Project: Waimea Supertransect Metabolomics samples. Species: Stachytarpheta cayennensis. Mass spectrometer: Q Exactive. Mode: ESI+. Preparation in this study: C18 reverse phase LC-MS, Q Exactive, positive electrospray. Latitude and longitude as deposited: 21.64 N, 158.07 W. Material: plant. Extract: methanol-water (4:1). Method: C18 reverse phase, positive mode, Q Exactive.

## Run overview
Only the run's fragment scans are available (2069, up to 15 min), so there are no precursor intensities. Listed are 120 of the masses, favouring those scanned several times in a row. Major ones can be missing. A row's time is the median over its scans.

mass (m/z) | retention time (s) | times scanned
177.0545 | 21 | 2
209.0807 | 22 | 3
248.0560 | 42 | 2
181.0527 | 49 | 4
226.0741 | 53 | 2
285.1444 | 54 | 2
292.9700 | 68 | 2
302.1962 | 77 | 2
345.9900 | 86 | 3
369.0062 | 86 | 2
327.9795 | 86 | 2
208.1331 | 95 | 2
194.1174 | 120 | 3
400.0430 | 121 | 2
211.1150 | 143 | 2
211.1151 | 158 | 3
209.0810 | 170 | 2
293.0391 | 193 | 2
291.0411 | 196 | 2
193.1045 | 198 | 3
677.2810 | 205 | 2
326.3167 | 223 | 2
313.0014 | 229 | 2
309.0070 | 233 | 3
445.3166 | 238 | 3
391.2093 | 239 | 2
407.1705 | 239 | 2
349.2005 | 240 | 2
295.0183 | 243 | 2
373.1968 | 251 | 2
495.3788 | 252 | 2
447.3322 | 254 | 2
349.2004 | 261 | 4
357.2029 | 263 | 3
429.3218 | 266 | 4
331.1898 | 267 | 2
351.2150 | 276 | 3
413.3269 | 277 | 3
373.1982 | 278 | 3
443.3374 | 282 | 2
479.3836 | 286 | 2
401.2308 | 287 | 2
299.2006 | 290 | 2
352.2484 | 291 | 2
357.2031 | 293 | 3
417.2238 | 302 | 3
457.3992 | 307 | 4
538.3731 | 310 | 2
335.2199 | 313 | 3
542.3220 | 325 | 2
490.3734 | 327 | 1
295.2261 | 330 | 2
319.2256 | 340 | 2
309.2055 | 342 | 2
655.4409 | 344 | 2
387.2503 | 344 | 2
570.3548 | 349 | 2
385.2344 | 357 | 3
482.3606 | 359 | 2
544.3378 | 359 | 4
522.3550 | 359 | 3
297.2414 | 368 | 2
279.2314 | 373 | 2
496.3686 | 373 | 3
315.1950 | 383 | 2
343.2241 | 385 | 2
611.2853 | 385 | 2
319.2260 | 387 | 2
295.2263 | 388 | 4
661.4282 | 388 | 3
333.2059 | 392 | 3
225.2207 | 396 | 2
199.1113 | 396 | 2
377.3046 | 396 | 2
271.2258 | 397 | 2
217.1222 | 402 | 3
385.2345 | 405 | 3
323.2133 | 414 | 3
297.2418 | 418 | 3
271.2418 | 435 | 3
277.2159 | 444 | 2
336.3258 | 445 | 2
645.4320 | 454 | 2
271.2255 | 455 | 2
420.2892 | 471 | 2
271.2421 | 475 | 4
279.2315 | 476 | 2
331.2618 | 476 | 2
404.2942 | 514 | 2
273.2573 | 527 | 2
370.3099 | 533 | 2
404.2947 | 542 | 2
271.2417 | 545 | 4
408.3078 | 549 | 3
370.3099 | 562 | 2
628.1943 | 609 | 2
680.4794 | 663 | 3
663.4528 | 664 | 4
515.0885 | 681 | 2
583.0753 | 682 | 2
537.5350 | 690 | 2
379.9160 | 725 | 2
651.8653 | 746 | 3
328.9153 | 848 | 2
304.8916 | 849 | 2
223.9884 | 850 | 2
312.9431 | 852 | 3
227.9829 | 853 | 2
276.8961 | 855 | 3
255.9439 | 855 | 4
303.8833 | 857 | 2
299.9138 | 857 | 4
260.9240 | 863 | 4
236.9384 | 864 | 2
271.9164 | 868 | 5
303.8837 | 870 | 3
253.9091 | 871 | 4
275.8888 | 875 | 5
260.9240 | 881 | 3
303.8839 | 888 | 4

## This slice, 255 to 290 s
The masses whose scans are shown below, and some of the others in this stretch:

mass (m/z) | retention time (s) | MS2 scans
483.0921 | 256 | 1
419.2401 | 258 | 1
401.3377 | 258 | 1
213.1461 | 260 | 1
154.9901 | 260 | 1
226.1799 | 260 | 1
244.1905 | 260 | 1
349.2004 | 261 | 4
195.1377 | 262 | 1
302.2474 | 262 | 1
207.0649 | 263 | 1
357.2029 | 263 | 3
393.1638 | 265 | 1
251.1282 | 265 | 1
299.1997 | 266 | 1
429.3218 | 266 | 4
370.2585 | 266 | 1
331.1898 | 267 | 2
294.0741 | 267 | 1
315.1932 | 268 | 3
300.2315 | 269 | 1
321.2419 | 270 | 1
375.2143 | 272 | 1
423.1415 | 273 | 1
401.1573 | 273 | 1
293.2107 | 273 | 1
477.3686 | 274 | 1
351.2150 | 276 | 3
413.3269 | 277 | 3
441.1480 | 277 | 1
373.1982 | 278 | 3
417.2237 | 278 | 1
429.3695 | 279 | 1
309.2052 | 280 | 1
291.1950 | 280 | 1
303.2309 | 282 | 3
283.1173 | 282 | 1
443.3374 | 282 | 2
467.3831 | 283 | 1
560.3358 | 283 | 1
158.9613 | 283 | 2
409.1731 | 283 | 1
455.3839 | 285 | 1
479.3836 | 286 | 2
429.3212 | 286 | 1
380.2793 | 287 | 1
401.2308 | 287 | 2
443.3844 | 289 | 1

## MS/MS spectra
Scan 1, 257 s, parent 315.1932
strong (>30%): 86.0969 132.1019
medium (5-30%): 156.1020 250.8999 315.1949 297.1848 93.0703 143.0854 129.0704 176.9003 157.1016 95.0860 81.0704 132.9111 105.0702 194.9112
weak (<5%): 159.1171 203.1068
By mass alone: 156.1020 C8H14NO2+, 132.1019 C6H14NO2+, 105.0702 C8H9+, 95.0860 C7H11+, 93.0703 C7H9+, 86.0969 C5H12N+, 81.0704 C6H9+. Commonly read as 86.0969 (leucine or isoleucine immonium), though other structures fit. No formula scored well. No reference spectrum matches.

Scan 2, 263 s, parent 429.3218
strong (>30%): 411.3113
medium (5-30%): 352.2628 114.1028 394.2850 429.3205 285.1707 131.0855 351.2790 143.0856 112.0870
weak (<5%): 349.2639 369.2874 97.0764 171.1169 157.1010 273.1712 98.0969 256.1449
Composition C25H41N4O2+; not identified further.
Peak formulas, by exact mass:
- m/z 97.0764 C5H9N2+
- m/z 112.0870 C5H10N3+
- m/z 114.1028 C5H12N3+
- m/z 131.0855 C10H11+
- m/z 143.0856 C11H11+
- m/z 171.1169 C13H15+
- m/z 285.1707 C16H21N4O+
- m/z 349.2639 C24H33N2+
- m/z 351.2790 C24H35N2+ loss of CH6N2O2
- m/z 352.2628 C24H34NO+ loss of CH7N3O
- m/z 394.2850 C25H36N3O+ loss of H2O + NH3
- m/z 411.3113 C25H39N4O+ loss of H2O
- m/z 429.3205 precursor

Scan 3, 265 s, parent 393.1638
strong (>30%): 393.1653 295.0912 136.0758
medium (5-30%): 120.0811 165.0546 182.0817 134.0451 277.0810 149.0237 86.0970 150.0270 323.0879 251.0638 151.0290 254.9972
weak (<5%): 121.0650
By mass alone: 136.0758 C8H10NO+, 121.0650 C8H9O+, 120.0811 C8H10N+, 86.0970 C5H12N+. Commonly read as 136.0758 (tyrosine immonium), 120.0811 (phenylalanine immonium), though other structures fit. No formula scored well. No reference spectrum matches.

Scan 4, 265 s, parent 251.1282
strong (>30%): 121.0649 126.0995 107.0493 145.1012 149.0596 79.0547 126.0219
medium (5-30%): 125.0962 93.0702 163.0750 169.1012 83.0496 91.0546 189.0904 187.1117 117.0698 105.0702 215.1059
Composition C14H19O4+; not identified further.
Peak formulas, by exact mass:
- m/z 79.0547 C6H7+
- m/z 83.0496 C5H7O+
- m/z 91.0546 C7H7+
- m/z 93.0702 C7H9+
- m/z 105.0702 C8H9+
- m/z 107.0493 C7H7O+
- m/z 117.0698 C9H9+
- m/z 121.0649 C8H9O+
- m/z 125.0962 C8H13O+
- m/z 145.1012 C11H13+
- m/z 149.0596 C9H9O2+
- m/z 163.0750 C10H11O2+ loss of C4H8O2
- m/z 169.1012 C13H13+
- m/z 187.1117 C13H15O+ loss of CH2O2 + H2O
- m/z 189.0904 C12H13O2+ loss of C2H6O2
- m/z 215.1059 C14H15O2+ loss of 2 H2O

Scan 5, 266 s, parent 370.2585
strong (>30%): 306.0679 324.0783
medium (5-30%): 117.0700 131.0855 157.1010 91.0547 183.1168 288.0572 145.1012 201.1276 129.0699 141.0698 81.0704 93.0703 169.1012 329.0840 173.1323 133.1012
Composition C20H36NO5+; not identified further. This scan alone may not settle the call. Some main peaks are unassigned, so the spectrum may be mixed.

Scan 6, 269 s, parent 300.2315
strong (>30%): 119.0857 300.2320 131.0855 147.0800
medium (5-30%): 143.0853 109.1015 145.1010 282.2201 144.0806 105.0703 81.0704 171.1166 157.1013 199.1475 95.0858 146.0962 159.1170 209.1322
Composition C20H30NO+; not identified further.
Peak formulas, by exact mass:
- m/z 81.0704 C6H9+
- m/z 95.0858 C7H11+
- m/z 105.0703 C8H9+
- m/z 109.1015 C8H13+
- m/z 119.0857 C9H11+
- m/z 131.0855 C10H11+
- m/z 143.0853 C11H11+
- m/z 144.0806 C10H10N+
- m/z 145.1010 C11H13+
- m/z 146.0962 C10H12N+
- m/z 147.0800 C10H11O+
- m/z 157.1013 C12H13+
- m/z 159.1170 C12H15+
- m/z 171.1166 C13H15+
- m/z 199.1475 C15H19+
- m/z 300.2320 precursor

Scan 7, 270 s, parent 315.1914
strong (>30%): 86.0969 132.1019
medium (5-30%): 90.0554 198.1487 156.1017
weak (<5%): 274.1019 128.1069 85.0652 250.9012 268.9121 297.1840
C15H27N2O5+; most likely C15H26N2O5 as [M+H]+. No structure assigned. Class: Carboxylic acids and derivatives.
Peak formulas, by exact mass:
- m/z 86.0969 C5H12N+
- m/z 90.0554 C3H8NO2+
- m/z 132.1019 C6H14NO2+
- m/z 156.1017 C8H14NO2+
- m/z 198.1487 C11H20NO2+

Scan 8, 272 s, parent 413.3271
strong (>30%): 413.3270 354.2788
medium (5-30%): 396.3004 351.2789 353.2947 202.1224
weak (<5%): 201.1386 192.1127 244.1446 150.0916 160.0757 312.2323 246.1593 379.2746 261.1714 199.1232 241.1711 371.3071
Composition C25H41N4O+; not identified further.
Peak formulas, by exact mass:
- m/z 150.0916 C9H12NO+
- m/z 160.0757 C10H10NO+
- m/z 192.1127 C10H14N3O+
- m/z 199.1232 C13H15N2+
- m/z 201.1386 C13H17N2+
- m/z 202.1224 C13H16NO+
- m/z 241.1711 C16H21N2+
- m/z 244.1446 C14H18N3O+
- m/z 261.1714 C14H21N4O+
- m/z 312.2323 C21H30NO+
- m/z 351.2789 C24H35N2+ loss of CH6N2O
- m/z 353.2947 C24H37N2+ loss of CH4N2O
- m/z 354.2788 C24H36NO+ loss of CH5N3
- m/z 396.3004 C25H38N3O+ loss of NH3
- m/z 413.3270 precursor

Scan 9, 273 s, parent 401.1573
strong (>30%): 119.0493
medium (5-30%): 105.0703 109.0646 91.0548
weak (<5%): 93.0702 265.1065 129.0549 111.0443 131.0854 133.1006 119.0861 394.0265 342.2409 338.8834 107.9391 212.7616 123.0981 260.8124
C22H25O7+; most likely C22H24O7 as [M+H]+. No structure assigned. Class: Benzene and substituted derivatives.
Peak formulas, by exact mass:
- m/z 91.0548 C7H7+
- m/z 93.0702 C7H9+
- m/z 105.0703 C8H9+
- m/z 109.0646 C7H9O+
- m/z 111.0443 C6H7O2+
- m/z 119.0493 C8H7O+
- m/z 129.0549 C6H9O3+
- m/z 265.1065 C14H17O5+

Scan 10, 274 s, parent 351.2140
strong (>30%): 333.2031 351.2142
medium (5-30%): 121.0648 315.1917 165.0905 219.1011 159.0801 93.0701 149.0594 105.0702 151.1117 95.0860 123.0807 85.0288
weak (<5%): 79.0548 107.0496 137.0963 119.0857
C18H32NaO5+; most likely C18H32O5 as [M+Na]+. No structure assigned. This scan alone may not settle the call.
Peak formulas, by exact mass:
- m/z 79.0548 C6H7+
- m/z 85.0288 C4H5O2+
- m/z 93.0701 C7H9+
- m/z 95.0860 C7H11+
- m/z 105.0702 C8H9+
- m/z 107.0496 C7H7O+
- m/z 119.0857 C9H11+
- m/z 121.0648 C8H9O+
- m/z 123.0807 C8H11O+
- m/z 137.0963 C9H13O+
- m/z 149.0594 C9H9O2+
- m/z 151.1117 C10H15O+
- m/z 159.0801 C11H11O+
- m/z 165.0905 C10H13O2+
- m/z 333.2031 C18H30NaO4+ loss of H2O
- m/z 351.2142 precursor

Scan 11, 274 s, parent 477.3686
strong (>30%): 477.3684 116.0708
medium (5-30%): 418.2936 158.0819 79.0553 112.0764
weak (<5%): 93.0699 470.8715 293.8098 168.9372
Ion formula probably C28H49N2O4+.
Peak formulas, by exact mass:
- m/z 79.0553 C6H7+
- m/z 93.0699 C7H9+
- m/z 112.0764 C6H10NO+
- m/z 116.0708 C5H10NO2+
- m/z 158.0819 C7H12NO3+
- m/z 477.3684 precursor

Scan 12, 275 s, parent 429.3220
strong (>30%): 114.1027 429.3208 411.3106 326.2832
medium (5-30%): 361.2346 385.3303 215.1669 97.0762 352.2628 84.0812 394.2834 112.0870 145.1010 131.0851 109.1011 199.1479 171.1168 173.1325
Ion formula probably C25H41N4O2+.
Peak formulas, by exact mass:
- m/z 84.0812 C5H10N+
- m/z 97.0762 C5H9N2+
- m/z 109.1011 C8H13+
- m/z 112.0870 C5H10N3+
- m/z 114.1027 C5H12N3+
- m/z 131.0851 C10H11+
- m/z 145.1010 C11H13+
- m/z 171.1168 C13H15+
- m/z 173.1325 C13H17+
- m/z 199.1479 C15H19+
- m/z 215.1669 C15H21N+•
- m/z 429.3208 precursor

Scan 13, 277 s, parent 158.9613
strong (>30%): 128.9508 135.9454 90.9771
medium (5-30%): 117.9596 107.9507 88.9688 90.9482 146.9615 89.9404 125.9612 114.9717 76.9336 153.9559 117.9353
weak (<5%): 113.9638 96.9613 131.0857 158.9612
Reads as salt cluster ion.

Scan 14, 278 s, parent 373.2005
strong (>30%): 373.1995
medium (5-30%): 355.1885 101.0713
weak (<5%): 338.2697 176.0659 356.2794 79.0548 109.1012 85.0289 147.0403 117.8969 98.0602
Elutes with scan 10, and the two masses fit one molecule, C18H32O5, as [M+Na]+ there and [M+2Na-H]+ here. Without that clue: Ion formula probably C22H29O5+.

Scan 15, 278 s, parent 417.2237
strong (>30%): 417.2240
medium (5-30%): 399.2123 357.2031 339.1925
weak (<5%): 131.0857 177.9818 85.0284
Composition C22H34NaO6+; not identified further. Class: Prenol lipids.
Peak formulas, by exact mass:
- m/z 85.0284 C4H5O2+
- m/z 131.0857 C10H11+
- m/z 339.1925 C20H28NaO3+ loss of C2H6O3
- m/z 357.2031 C20H30NaO4+ loss of C2H4O2
- m/z 417.2240 precursor

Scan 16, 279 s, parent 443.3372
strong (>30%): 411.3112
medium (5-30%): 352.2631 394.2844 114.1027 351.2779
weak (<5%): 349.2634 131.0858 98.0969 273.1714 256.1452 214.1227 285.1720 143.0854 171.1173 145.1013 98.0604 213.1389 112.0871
Composition C26H43N4O2+; not identified further.
Peak formulas, by exact mass:
- m/z 98.0969 C6H12N+
- m/z 114.1027 C5H12N3+
- m/z 131.0858 C10H11+
- m/z 273.1714 C15H21N4O+
- m/z 349.2634 C24H33N2+
- m/z 352.2631 C24H34NO+ loss of C2H9N3O
- m/z 394.2844 C25H36N3O+
- m/z 411.3112 C25H39N4O+ loss of CH4O

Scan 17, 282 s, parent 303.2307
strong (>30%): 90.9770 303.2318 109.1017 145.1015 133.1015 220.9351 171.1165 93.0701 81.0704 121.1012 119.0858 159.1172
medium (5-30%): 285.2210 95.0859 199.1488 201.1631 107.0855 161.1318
Composition C20H31O2+; not identified further.
Peak formulas, by exact mass:
- m/z 81.0704 C6H9+
- m/z 93.0701 C7H9+
- m/z 95.0859 C7H11+
- m/z 107.0855 C8H11+
- m/z 109.1017 C8H13+
- m/z 119.0858 C9H11+
- m/z 121.1012 C9H13+
- m/z 133.1015 C10H13+
- m/z 145.1015 C11H13+
- m/z 159.1172 C12H15+
- m/z 161.1318 C12H17+
- m/z 171.1165 C13H15+
- m/z 199.1488 C15H19+
- m/z 201.1631 C15H21+
- m/z 285.2210 C20H29O+ loss of H2O
- m/z 303.2318 precursor

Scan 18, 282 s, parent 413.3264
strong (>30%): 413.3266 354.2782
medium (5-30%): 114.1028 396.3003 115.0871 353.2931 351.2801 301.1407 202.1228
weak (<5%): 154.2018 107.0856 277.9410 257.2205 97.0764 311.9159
C25H41N4O+; most likely C25H40N4O as [M+H]+. No structure assigned.
Peak formulas, by exact mass:
- m/z 97.0764 C5H9N2+
- m/z 107.0856 C8H11+
- m/z 114.1028 C5H12N3+
- m/z 115.0871 C5H11N2O+
- m/z 202.1228 C13H16NO+
- m/z 351.2801 C24H35N2+ loss of CH6N2O
- m/z 396.3003 C25H38N3O+ loss of NH3
- m/z 413.3266 precursor

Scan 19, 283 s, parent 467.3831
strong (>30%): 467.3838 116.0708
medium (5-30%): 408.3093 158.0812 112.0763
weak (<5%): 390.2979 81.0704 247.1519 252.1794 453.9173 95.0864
Ion formula probably C27H51N2O4+.
Peak formulas, by exact mass:
- m/z 81.0704 C6H9+
- m/z 95.0864 C7H11+
- m/z 112.0763 C6H10NO+
- m/z 116.0708 C5H10NO2+
- m/z 158.0812 C7H12NO3+
- m/z 467.3838 precursor

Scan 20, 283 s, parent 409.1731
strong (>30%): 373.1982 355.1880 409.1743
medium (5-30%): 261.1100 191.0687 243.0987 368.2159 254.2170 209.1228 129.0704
Ion formula probably C20H31ClNaO5+. This scan alone may not settle the call.
Peak formulas, by exact mass:
- m/z 129.0704 C10H9+
- m/z 191.0687 C9H12NaO3+
- m/z 261.1100 C13H18NaO4+
- m/z 373.1982 C20H30NaO5+ loss of HCl
- m/z 409.1743 precursor

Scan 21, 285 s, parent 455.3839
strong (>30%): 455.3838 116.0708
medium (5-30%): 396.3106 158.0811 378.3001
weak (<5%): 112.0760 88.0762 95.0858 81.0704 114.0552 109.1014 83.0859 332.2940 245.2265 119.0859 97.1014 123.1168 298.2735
Composition C26H51N2O4+; not identified further.
Peak formulas, by exact mass:
- m/z 81.0704 C6H9+
- m/z 88.0762 C4H10NO+
- m/z 95.0858 C7H11+
- m/z 112.0760 C6H10NO+
- m/z 116.0708 C5H10NO2+
- m/z 158.0811 C7H12NO3+
- m/z 378.3001 C23H40NO3+
- m/z 396.3106 C23H42NO4+ loss of C3H9N
- m/z 455.3838 precursor

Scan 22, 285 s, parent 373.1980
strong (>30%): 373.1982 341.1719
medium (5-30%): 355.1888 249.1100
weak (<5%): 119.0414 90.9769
Elutes with scan 10, and together they fit one molecule, C18H32O5, as [M+Na]+ there and [M+2Na-H]+ here. From this scan alone: Ion formula probably C20H30NaO5+.
Peak formulas, by exact mass:
- m/z 249.1100 C12H18NaO4+
- m/z 341.1719 C19H26NaO4+ loss of CH4O
- m/z 355.1888 C20H28NaO4+ loss of H2O
- m/z 373.1982 precursor

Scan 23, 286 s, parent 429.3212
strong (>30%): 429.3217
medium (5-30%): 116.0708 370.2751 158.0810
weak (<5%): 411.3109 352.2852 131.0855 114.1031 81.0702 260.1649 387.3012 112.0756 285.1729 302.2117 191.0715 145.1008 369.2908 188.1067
Ion formula probably C25H41N4O2+.
Peak formulas, by exact mass:
- m/z 81.0702 C6H9+
- m/z 112.0756 C6H10NO+
- m/z 114.1031 C5H12N3+
- m/z 116.0708 C5H10NO2+
- m/z 131.0855 C10H11+
- m/z 145.1008 C11H13+
- m/z 188.1067 C12H14NO+
- m/z 260.1649 C16H22NO2+
- m/z 285.1729 C18H23NO2+•
- m/z 302.2117 C19H28NO2+
- m/z 369.2908 C24H37N2O+ loss of CH4N2O
- m/z 370.2751 C24H36NO2+ loss of CH5N3
- m/z 387.3012 C24H39N2O2+ loss of CH2N2
- m/z 411.3109 C25H39N4O+ loss of H2O
- m/z 429.3217 precursor

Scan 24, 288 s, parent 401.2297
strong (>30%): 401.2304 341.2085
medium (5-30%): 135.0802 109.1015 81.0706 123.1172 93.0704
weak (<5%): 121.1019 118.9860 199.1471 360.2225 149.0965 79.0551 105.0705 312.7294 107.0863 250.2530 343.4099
Ion formula probably C22H34NaO5+.
Candidates for C22H34O5 [M+Na]+, with the chance of each:
- 1,9-dideoxyforskolin, C=CC1(C)CC(=O)C2C3(C)CCCC(C)(C)C3C(O)C(OC(C)=O)C2(C)O1 (46%)
- not listed (54%)
Peak formulas, by exact mass:
- m/z 79.0551 C6H7+
- m/z 81.0706 C6H9+
- m/z 93.0704 C7H9+
- m/z 105.0705 C8H9+
- m/z 107.0863 C8H11+
- m/z 109.1015 C8H13+
- m/z 121.1019 C9H13+
- m/z 123.1172 C9H15+
- m/z 135.0802 C9H11O+
- m/z 149.0965 C10H13O+
- m/z 341.2085 C20H30NaO3+ loss of C2H4O2
- m/z 401.2304 precursor

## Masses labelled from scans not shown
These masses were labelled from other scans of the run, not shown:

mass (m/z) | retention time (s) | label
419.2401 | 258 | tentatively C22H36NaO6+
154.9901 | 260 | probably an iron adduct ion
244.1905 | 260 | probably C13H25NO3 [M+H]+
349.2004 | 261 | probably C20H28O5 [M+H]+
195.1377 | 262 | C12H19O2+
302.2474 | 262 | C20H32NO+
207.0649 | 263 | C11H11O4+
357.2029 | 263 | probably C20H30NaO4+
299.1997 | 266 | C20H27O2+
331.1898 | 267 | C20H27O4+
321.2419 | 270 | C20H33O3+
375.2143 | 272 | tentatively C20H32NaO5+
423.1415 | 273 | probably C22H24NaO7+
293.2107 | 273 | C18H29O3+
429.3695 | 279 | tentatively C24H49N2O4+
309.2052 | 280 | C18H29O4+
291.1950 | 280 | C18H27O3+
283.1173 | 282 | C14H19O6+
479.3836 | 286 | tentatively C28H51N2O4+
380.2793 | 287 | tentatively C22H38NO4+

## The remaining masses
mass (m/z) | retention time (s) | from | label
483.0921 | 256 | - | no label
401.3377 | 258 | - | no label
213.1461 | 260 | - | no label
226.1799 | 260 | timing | probably [M+H-H2O]+ of the molecule that gives 244.1905 (C13H25NO3)
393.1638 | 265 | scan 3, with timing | probably [M+2Na-H]+ of the molecule that gives 349.2004 (C20H28O5)
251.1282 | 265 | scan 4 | C14H19O4+
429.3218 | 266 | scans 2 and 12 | C25H41N4O2+
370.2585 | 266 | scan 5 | probably C20H36NO5+ (the spectrum may be mixed)
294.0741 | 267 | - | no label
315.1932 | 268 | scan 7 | probably C15H26N2O5 [M+H]+
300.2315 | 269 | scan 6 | C20H30NO+
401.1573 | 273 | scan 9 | probably C22H24O7 [M+H]+
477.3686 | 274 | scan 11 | tentatively C28H49N2O4+
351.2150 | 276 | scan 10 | probably C18H32O5 [M+Na]+
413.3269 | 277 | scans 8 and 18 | probably C25H40N4O [M+H]+
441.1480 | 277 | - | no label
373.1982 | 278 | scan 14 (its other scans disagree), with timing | tentatively C22H29O5+, though it may just be [M+2Na-H]+ of the molecule that gives 351.2150 (C18H32O5)
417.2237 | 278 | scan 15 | C22H34NaO6+
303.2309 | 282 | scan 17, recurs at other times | C20H31O2+ (perhaps background, or a peak's tail)
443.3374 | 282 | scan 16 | C26H43N4O2+
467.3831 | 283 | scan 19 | tentatively C27H51N2O4+
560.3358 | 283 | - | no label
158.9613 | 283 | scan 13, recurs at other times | probably a salt cluster ion (perhaps background, or a peak's tail)
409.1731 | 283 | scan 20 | tentatively C20H31ClNaO5+
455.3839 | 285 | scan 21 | C26H51N2O4+
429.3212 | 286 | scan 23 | tentatively C25H41N4O2+
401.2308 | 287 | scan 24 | tentatively C22H34NaO5+
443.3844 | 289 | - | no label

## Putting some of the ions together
- At 260 s, 2 masses probably come from one molecule, C13H25NO3: 244.1905 [M+H]+ and 226.1799 [M+H-H2O]+.
- At 261 s, 2 masses probably come from one molecule, C20H28O5: 349.2004 [M+H]+ and 393.1638 [M+2Na-H]+.